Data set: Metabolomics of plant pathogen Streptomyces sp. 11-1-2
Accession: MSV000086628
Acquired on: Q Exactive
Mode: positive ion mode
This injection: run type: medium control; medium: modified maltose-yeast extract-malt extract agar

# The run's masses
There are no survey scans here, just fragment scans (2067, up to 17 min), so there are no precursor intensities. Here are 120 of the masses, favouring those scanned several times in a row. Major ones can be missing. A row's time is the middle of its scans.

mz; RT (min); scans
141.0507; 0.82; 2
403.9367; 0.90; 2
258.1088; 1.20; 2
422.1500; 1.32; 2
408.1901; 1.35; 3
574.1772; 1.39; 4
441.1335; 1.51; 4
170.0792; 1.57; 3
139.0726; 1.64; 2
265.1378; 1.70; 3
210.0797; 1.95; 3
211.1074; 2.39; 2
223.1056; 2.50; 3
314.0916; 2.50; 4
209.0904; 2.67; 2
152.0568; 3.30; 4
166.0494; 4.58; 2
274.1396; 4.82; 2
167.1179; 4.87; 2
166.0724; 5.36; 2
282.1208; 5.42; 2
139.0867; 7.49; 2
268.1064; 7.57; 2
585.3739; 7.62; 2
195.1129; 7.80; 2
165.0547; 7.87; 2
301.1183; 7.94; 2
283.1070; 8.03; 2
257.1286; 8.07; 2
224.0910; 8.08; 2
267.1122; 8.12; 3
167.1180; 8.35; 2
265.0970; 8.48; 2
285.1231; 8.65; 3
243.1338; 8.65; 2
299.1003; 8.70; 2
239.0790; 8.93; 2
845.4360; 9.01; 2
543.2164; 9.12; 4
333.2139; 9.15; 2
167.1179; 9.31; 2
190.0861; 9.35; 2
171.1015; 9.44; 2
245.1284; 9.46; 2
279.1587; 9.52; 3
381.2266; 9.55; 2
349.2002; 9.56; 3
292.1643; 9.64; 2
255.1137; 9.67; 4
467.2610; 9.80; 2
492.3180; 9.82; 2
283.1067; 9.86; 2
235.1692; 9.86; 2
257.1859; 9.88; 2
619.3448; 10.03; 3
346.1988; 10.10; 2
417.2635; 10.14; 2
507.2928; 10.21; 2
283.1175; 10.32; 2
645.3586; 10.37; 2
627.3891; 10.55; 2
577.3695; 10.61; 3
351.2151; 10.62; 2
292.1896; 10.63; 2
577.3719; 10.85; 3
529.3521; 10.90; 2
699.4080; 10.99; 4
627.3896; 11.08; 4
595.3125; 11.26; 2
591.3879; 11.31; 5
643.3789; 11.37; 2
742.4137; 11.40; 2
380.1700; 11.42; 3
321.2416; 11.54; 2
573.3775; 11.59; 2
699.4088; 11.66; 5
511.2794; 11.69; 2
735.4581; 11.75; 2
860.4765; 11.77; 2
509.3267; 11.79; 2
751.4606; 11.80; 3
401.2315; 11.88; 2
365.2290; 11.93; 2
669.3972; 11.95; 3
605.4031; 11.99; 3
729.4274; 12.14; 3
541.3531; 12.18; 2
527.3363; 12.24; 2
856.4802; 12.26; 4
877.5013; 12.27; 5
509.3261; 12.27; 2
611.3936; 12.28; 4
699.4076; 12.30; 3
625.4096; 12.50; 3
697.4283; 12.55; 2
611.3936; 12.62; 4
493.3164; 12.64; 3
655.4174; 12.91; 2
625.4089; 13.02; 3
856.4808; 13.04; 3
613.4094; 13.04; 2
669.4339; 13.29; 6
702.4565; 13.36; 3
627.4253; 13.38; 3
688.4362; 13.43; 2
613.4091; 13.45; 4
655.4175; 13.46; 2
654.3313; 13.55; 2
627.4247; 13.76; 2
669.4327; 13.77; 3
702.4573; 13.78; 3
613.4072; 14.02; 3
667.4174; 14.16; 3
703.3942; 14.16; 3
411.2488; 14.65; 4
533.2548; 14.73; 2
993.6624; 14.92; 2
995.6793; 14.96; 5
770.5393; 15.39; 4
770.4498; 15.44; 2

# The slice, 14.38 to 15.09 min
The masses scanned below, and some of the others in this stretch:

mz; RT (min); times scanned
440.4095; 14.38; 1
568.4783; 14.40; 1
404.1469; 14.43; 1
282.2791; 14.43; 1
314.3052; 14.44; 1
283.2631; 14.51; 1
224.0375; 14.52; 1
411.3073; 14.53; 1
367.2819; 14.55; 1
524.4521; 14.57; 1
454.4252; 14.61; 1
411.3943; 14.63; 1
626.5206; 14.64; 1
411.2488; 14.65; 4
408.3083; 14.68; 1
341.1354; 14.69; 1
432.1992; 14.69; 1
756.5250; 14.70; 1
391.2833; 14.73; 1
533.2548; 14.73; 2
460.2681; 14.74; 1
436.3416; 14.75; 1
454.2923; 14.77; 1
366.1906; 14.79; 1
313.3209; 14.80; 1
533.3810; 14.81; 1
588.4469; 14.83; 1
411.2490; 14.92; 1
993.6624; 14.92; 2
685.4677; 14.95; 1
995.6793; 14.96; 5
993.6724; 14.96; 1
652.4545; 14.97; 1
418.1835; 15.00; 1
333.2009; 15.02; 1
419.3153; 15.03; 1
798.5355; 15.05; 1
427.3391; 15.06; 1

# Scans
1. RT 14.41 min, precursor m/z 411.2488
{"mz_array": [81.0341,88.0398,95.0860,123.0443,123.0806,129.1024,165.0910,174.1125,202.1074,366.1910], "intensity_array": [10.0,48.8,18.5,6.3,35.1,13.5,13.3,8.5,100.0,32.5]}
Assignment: Precursor loses C2H7N to 366.1910. Tentative formulas, best first: C21H35N2O6+ 0.77. Assuming C21H35N2O6+: assigned product ions: 366.1910 C19H28NO6+, 202.1074 C9H16NO4+, 174.1125 C8H16NO3+, 165.0910 C10H13O2+, 129.1024 C6H13N2O+, 123.0806 C8H11O+, 123.0443 C7H7O2+, 95.0860 C7H11+, 88.0398 C3H6NO2+, 81.0341 C5H5O+. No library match.

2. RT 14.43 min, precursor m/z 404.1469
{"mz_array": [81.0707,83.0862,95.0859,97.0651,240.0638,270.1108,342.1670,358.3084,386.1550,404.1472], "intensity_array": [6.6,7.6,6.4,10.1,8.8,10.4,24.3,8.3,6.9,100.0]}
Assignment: C19H27KNO6+; most likely C19H27NO6 as [M+K]+. No structure assigned. This ion alone may not settle the call.
Peak assignments:
81.0707 C6H9+
83.0862 C6H11+
95.0859 C7H11+
97.0651 C6H9O+
240.0638 C9H15KNO4+
270.1108 C11H21KNO4+
404.1472 C19H27KNO6+ precursor

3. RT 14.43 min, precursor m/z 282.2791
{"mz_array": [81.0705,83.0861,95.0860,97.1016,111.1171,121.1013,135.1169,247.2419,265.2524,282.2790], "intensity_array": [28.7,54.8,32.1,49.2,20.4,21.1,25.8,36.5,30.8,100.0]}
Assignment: A weak lead: FA 18:1 amide, C18H35NO, [M+H]+.
Peak assignments:
81.0705 C6H9+
83.0861 C6H11+
95.0860 C7H11+
97.1016 C7H13+
111.1171 C8H15+
121.1013 C9H13+
135.1169 C10H15+
247.2419 C18H31+ loss of H2O + NH3
265.2524 C18H33O+ loss of NH3
282.2790 C18H36NO+ precursor

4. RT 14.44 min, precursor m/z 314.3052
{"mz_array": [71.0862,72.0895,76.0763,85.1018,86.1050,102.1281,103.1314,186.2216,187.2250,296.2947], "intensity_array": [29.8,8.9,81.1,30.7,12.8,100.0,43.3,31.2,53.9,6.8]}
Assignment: C19H40NO2+; most likely C19H39NO2 as [M+H]+. No structure assigned. Class: Fatty Acyls.
Peak assignments:
71.0862 C5H11+
76.0763 C3H10NO+
85.1018 C6H13+
102.1281 C6H16N+
186.2216 C12H28N+
296.2947 C19H38NO+ loss of H2O

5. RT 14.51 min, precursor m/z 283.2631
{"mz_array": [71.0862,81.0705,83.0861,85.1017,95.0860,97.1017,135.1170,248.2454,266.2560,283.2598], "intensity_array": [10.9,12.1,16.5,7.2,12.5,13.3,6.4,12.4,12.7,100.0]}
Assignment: Small ions: 97.1017 C7H13+, 95.0860 C7H11+, 85.1017 C6H13+, 83.0861 C6H11+, 81.0705 C6H9+. Formula: undetermined. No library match.

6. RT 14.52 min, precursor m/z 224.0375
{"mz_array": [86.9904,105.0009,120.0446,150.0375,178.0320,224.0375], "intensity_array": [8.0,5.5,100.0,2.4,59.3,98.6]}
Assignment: Likely Dihydroaeruginoic acid, O=C(O)C1CSC(c2ccccc2O)=N1 or a close isomer (C10H9NO3S, [M+H]+).
Candidates for C10H9NO3S [M+H]+, with the chance of each:
0.46 Dihydroaeruginoic acid, O=C(O)C1CSC(c2ccccc2O)=N1
0.54 not listed
Peak assignments:
86.9904 C3H3OS+
105.0009 C3H5O2S+
120.0446 C7H6NO+
178.0320 C9H8NOS+ loss of CH2O2
224.0375 C10H10NO3S+ precursor

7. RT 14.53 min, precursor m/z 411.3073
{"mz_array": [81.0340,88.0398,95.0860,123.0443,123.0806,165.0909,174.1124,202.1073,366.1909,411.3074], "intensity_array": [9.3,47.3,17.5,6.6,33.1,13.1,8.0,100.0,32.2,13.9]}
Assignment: Small ions: 174.1124 C8H16NO3+, 123.0806 C8H11O+, 123.0443 C7H7O2+, 95.0860 C7H11+, 88.0398 C3H6NO2+, 81.0340 C5H5O+. Formula: undetermined. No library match.

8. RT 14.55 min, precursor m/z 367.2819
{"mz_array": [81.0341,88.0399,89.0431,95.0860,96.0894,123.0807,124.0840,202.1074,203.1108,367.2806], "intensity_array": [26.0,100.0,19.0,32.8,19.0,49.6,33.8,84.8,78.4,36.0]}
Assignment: Small ions: 123.0807 C8H11O+, 95.0860 C7H11+, 88.0399 C3H6NO2+, 81.0341 C5H5O+. Formula: undetermined. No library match.

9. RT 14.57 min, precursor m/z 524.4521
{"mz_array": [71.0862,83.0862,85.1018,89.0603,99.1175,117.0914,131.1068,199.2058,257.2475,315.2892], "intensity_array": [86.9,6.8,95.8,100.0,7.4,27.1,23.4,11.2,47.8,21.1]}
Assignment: [M+NH4]+ of C28H58O7; a weak lead is CCCCCCCCCCCCOCC(C)OCC(C)OCC(C)OCC(C)OCCOCCO or something close to it.
Peak assignments:
71.0862 C5H11+
83.0862 C6H11+
85.1018 C6H13+
99.1175 C7H15+
117.0914 C6H13O2+
131.1068 C7H15O2+
199.2058 C13H27O+
257.2475 C16H33O2+

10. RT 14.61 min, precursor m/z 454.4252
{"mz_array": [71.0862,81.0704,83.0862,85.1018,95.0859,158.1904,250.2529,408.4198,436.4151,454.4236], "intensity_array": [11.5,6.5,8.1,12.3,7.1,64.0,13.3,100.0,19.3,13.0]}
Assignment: C28H56NO3+; most likely C28H55NO3 as [M+H]+. No structure assigned. Class: Fatty Acyls.
Peak assignments:
71.0862 C5H11+
81.0704 C6H9+
83.0862 C6H11+
85.1018 C6H13+
95.0859 C7H11+
158.1904 C10H24N+
250.2529 C17H32N+
408.4198 C27H54NO+ loss of CH2O2
436.4151 C28H54NO2+ loss of H2O
454.4236 C28H56NO3+ precursor

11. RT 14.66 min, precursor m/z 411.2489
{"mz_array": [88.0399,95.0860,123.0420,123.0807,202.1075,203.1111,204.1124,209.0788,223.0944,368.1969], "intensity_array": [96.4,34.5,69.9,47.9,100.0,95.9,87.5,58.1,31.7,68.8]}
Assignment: Small ions: 123.0807 C8H11O+, 95.0860 C7H11+, 88.0399 C3H6NO2+. Formula: undetermined. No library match.

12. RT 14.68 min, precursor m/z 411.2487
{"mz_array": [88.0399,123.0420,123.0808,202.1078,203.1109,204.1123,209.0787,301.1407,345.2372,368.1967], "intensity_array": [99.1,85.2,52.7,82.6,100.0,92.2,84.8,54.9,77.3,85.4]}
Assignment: Small ions: 123.0808 C8H11O+, 88.0399 C3H6NO2+. Formula: undetermined. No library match.

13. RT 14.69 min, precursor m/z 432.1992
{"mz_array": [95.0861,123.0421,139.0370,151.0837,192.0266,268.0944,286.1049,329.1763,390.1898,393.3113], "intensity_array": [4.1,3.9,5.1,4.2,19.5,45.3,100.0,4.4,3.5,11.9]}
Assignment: Best ion formula, uncertain: C21H31NNaO7+.
Peak assignments:
95.0861 C7H11+
139.0370 C5H8NaO3+
192.0266 C7H7NNaO4+
268.0944 C14H15NNaO3+
286.1049 C14H17NNaO4+
329.1763 C20H25O4+

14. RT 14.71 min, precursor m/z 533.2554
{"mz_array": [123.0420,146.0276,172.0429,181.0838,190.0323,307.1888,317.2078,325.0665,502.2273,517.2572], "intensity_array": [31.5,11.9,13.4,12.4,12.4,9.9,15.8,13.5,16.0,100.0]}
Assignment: Best ion formula, uncertain: C33H33N4O3+. This scan alone may not settle the call.

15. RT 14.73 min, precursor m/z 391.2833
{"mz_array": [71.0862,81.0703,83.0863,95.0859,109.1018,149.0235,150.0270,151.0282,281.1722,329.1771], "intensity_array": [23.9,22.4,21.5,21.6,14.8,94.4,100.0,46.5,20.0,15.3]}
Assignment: Small ions: 109.1018 C8H13+, 95.0859 C7H11+, 81.0703 C6H9+, 71.0862 C5H11+. Formula: undetermined. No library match.

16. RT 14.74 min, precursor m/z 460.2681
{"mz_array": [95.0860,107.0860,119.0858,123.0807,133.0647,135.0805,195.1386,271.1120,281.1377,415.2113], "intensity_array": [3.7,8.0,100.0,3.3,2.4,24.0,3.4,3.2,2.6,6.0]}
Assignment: Small ions: 135.0805 C9H11O+, 119.0858 C9H11+, 107.0860 C8H11+. Tentative formulas, best first: C26H38NO6+ 0.17. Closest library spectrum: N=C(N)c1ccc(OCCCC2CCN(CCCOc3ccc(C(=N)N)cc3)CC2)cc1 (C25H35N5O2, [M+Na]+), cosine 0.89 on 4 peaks; too weak to name it.

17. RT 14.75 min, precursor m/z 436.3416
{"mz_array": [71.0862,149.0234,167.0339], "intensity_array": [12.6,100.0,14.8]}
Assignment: C26H46NO4+; most likely C26H42O4 as [M+NH4]+. No structure assigned. Class: Benzene and substituted derivatives.
Candidates for C26H42O4 [M+NH4]+, with the chance of each:
0.11 Dinonyl phthalate, CCCCCCCCCOC(=O)c1ccccc1C(=O)OCCCCCCCCC
0.05 Octyl decyl phthalate, CCCCCCCCCCOC(=O)c1ccccc1C(=O)OCCCCCCCC
0.04 1-O-heptyl 2-O-undecyl benzene-1,2-dicarboxylate, CCCCCCCCCCCOC(=O)c1ccccc1C(=O)OCCCCCCC
0.03 bis(2-ethylheptyl) benzene-1,2-dicarboxylate, CCCCCC(CC)COC(=O)c1ccccc1C(=O)OCC(CC)CCCCC
0.77 not listed
Peak assignments:
71.0862 C5H11+
149.0234 C8H5O3+
167.0339 C8H7O4+

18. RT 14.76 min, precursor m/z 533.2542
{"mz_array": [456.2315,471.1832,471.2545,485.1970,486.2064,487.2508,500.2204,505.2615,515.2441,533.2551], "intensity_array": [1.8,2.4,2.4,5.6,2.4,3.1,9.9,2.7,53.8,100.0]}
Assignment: C33H33N4O3+; most likely C33H32N4O3 as [M+H]+. No structure assigned. Class: Tetrapyrroles and derivatives.
Peak assignments:
471.1832 C30H23N4O2+
471.2545 C32H31N4+ loss of CH2O3
485.1970 C31H25N4O2+
487.2508 C32H31N4O+ loss of CH2O2
500.2204 C32H28N4O2+•
505.2615 C32H33N4O2+ loss of CO
515.2441 C33H31N4O2+ loss of H2O
533.2551 C33H33N4O3+ precursor

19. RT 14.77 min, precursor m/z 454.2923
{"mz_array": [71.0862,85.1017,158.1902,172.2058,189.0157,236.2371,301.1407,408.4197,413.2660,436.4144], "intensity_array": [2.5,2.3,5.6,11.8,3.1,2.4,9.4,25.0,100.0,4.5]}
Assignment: Tentative formulas, best first: C21H45NO7P+ 0.51. If right, neutral C21H44NO7P, [M+H]+. Assuming C21H45NO7P+: assigned ions: 413.2660 C19H42O7P+, 301.1407 C11H26O7P+, 172.2058 C11H26N+, 158.1902 C10H24N+. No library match.

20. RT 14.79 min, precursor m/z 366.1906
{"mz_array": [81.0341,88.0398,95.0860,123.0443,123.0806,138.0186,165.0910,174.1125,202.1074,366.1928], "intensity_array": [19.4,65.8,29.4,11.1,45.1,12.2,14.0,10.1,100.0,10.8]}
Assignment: [M+H]+ of C19H27NO6; best candidate, uncertain: Harzianic acid, CCCC=CC=CC(O)=C1C(=O)C(CC(O)(C(=O)O)C(C)C)N(C)C1=O.
Candidates for C19H27NO6 [M+H]+, with the chance of each:
0.54 Harzianic acid, CCCC=CC=CC(O)=C1C(=O)C(CC(O)(C(=O)O)C(C)C)N(C)C1=O
0.46 not listed
Peak assignments:
81.0341 C5H5O+
88.0398 C3H6NO2+
95.0860 C7H11+
123.0443 C7H7O2+
123.0806 C8H11O+
138.0186 C6H4NO3+
165.0910 C10H13O2+
174.1125 C8H16NO3+
202.1074 C9H16NO4+
366.1928 C19H28NO6+ precursor

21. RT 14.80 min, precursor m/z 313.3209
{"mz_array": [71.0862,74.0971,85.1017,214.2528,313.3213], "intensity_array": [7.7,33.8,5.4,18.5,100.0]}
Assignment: C19H41N2O+; most likely C19H40N2O as [M+H]+. No structure assigned. Class: Organic carbonic acids and derivatives.
Candidates for C19H40N2O [M+H]+, with the chance of each:
0.13 1-butyl-3-tetradecylurea, CCCCCCCCCCCCCCNC(=O)NCCCC
0.87 not listed
Peak assignments:
71.0862 C5H11+
74.0971 C4H12N+
85.1017 C6H13+
214.2528 C14H32N+ loss of C5H9NO
313.3213 C19H41N2O+ precursor

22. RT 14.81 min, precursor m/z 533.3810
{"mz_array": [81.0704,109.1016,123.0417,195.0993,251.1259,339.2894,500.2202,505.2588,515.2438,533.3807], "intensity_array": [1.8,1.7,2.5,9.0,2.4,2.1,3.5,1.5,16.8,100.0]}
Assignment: Small ions: 109.1016 C8H13+, 81.0704 C6H9+. Formula: undetermined. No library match.

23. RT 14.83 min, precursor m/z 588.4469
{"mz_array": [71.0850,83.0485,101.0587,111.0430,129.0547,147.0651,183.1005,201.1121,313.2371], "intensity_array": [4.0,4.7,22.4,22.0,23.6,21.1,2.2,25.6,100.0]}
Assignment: C32H62NO8+; most likely C32H58O8 as [M+NH4]+. No structure assigned.
Peak assignments:
71.0850 C5H11+
83.0485 C5H7O+
129.0547 C6H9O3+
147.0651 C6H11O4+
201.1121 C10H17O4+
313.2371 C18H33O4+

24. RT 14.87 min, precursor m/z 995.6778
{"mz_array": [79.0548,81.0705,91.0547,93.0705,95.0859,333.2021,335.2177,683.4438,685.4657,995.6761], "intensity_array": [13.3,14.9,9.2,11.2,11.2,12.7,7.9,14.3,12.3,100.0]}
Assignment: Small ions: 95.0859 C7H11+, 93.0705 C7H9+, 91.0547 C7H7+, 81.0705 C6H9+, 79.0548 C6H7+. Often a marker: 91.0547 (benzyl or tropylium); isomers are possible. Formula: undetermined. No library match.

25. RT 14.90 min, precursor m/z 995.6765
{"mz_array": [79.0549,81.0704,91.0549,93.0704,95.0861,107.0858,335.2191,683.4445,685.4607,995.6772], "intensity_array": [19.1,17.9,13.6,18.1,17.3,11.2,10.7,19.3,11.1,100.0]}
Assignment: Small ions: 107.0858 C8H11+, 95.0861 C7H11+, 93.0704 C7H9+, 91.0549 C7H7+, 81.0704 C6H9+, 79.0549 C6H7+. Often a marker: 91.0549 (benzyl or tropylium); isomers are possible. Formula: undetermined. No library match.

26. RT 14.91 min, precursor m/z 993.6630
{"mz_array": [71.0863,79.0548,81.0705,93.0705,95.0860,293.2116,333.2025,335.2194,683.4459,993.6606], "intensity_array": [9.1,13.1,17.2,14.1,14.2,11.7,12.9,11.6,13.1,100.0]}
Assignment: Small ions: 95.0860 C7H11+, 93.0705 C7H9+, 81.0705 C6H9+, 79.0548 C6H7+. Formula: undetermined. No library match.

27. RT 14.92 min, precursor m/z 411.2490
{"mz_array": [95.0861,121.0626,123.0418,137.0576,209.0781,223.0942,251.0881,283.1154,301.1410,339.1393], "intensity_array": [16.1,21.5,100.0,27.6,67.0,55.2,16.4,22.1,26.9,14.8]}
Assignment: Best ion formula, uncertain: C21H35N2O6+.

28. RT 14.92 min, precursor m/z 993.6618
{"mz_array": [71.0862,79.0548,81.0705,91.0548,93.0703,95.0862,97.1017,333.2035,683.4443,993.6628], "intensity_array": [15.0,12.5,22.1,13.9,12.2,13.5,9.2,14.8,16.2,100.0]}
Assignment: Small ions: 97.1017 C7H13+, 95.0862 C7H11+, 93.0703 C7H9+, 91.0548 C7H7+, 81.0705 C6H9+, 79.0548 C6H7+, 71.0862 C5H11+. Often a marker: 91.0548 (benzyl or tropylium); isomers are possible. Formula: undetermined. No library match.

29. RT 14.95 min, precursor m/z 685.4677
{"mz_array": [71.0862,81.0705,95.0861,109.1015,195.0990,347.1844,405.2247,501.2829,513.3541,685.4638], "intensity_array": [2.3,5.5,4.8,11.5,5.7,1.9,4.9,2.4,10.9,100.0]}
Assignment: Best ion formula, uncertain: C39H66NaO8+.
Peak assignments:
71.0862 C5H11+
81.0705 C6H9+
95.0861 C7H11+
109.1015 C8H13+
195.0990 C9H16NaO3+
347.1844 C18H28NaO5+
405.2247 C21H34NaO6+
501.2829 C27H42NaO7+
513.3541 C30H50NaO5+
685.4638 C39H66NaO8+ precursor

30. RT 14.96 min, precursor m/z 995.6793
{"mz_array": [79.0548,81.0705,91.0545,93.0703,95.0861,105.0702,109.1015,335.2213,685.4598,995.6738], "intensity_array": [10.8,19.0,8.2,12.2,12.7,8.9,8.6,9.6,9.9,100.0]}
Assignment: Small ions: 109.1015 C8H13+, 105.0702 C8H9+, 95.0861 C7H11+, 93.0703 C7H9+, 91.0545 C7H7+, 81.0705 C6H9+, 79.0548 C6H7+. Often a marker: 91.0545 (benzyl or tropylium); isomers are possible. Formula: undetermined. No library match.

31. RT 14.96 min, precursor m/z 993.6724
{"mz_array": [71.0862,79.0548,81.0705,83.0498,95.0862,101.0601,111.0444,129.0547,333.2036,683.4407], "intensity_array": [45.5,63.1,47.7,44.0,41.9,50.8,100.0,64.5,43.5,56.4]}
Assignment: Small ions: 129.0547 C6H9O3+, 111.0444 C6H7O2+, 101.0601 C5H9O2+, 95.0862 C7H11+, 83.0498 C5H7O+, 81.0705 C6H9+, 79.0548 C6H7+. Formula: undetermined. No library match.

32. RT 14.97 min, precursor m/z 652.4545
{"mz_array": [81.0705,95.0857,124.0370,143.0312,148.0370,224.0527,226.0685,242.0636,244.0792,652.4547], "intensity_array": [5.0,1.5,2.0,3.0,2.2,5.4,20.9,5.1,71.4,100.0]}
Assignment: C38H63NNaO6+; most likely C38H63NO6 as [M+Na]+. No structure assigned.
Peak assignments:
81.0705 C6H9+
143.0312 C4H8NaO4+
224.0527 C8H11NNaO5+
226.0685 C8H13NNaO5+
242.0636 C8H13NNaO6+
244.0792 C8H15NNaO6+
652.4547 C38H63NNaO6+ precursor

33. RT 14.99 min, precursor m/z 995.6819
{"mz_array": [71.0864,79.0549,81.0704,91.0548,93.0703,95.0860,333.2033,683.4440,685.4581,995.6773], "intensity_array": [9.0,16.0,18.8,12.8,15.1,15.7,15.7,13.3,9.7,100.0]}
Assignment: Small ions: 95.0860 C7H11+, 93.0703 C7H9+, 91.0548 C7H7+, 81.0704 C6H9+, 79.0549 C6H7+. Often a marker: 91.0548 (benzyl or tropylium); isomers are possible. Formula: undetermined. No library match.

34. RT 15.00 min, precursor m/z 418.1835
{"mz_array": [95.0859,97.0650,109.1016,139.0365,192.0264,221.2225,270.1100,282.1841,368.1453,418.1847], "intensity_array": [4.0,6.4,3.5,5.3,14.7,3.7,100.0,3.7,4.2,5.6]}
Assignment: C20H29NNaO7+; most likely C20H29NO7 as [M+Na]+. No structure assigned.
Peak assignments:
97.0650 C6H9O+
139.0365 C5H8NaO3+
192.0264 C7H7NNaO4+
270.1100 C14H17NNaO3+
418.1847 C20H29NNaO7+ precursor

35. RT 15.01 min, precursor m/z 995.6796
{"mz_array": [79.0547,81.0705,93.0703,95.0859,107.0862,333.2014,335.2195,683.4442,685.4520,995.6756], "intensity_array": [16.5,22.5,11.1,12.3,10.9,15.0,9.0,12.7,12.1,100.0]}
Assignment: Small ions: 107.0862 C8H11+, 95.0859 C7H11+, 93.0703 C7H9+, 81.0705 C6H9+, 79.0547 C6H7+. Formula: undetermined. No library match.

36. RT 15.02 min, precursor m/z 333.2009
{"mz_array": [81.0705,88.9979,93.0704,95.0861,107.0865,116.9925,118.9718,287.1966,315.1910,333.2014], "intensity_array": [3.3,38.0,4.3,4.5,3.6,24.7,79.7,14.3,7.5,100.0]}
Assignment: Precursor loses CH2O2 to 287.1966. Small ions: 95.0861 C7H11+, 93.0704 C7H9+. Formula: undetermined. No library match.

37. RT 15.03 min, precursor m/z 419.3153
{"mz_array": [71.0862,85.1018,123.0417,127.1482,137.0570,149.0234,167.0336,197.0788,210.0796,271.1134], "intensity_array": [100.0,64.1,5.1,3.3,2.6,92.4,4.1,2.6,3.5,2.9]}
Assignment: The ion is best explained as C26H43O4+.
Peak assignments:
71.0862 C5H11+
85.1018 C6H13+
149.0234 C8H5O3+
167.0336 C8H7O4+

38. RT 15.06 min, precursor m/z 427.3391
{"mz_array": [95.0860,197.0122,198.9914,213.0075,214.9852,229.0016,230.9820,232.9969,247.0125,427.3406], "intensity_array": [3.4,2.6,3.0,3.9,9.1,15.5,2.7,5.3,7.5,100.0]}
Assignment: Small ions: 95.0860 C7H11+. Formula: undetermined. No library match.

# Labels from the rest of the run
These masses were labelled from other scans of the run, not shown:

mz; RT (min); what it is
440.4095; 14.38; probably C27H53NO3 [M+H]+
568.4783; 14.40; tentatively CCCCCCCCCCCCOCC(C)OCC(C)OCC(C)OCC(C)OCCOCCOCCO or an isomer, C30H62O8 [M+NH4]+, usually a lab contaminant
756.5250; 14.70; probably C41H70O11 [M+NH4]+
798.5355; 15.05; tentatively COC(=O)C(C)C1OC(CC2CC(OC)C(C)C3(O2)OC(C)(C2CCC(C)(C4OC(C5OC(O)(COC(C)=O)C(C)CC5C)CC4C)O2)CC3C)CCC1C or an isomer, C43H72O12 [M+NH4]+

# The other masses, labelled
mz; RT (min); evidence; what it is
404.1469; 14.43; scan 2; probably C19H27NO6 [M+K]+
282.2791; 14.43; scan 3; tentatively FA 18:1 amide, C18H35NO [M+H]+, usually a lab contaminant
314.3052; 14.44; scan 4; probably C19H39NO2 [M+H]+
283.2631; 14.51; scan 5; no label
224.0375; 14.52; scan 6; likely Dihydroaeruginoic acid or an isomer, C10H9NO3S [M+H]+
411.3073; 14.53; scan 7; no label
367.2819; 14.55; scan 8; no label
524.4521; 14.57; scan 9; tentatively CCCCCCCCCCCCOCC(C)OCC(C)OCC(C)OCC(C)OCCOCCO or an isomer, C28H58O7 [M+NH4]+, usually a lab contaminant
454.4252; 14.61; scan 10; probably C28H55NO3 [M+H]+
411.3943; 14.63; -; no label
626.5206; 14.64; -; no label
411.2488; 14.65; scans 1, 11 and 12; no label
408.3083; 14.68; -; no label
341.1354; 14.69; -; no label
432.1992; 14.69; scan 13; tentatively C21H31NNaO7+
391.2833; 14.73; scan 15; no label
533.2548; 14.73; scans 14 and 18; probably C33H32N4O3 [M+H]+
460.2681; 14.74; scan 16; no label
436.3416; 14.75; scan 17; probably C26H42O4 [M+NH4]+
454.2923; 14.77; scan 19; no label
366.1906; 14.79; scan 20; tentatively Harzianic acid, C19H27NO6 [M+H]+
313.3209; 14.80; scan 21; probably C19H40N2O [M+H]+
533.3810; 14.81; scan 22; no label
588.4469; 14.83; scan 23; probably C32H58O8 [M+NH4]+
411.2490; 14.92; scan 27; tentatively C21H35N2O6+
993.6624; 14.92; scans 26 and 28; no label
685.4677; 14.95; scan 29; tentatively C39H66NaO8+
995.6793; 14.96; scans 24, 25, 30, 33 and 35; no label
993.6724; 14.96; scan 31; no label
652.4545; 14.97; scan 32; probably C38H63NO6 [M+Na]+
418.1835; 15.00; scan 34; probably C20H29NO7 [M+Na]+
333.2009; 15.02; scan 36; no label
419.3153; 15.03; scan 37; C26H43O4+
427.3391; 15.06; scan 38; no label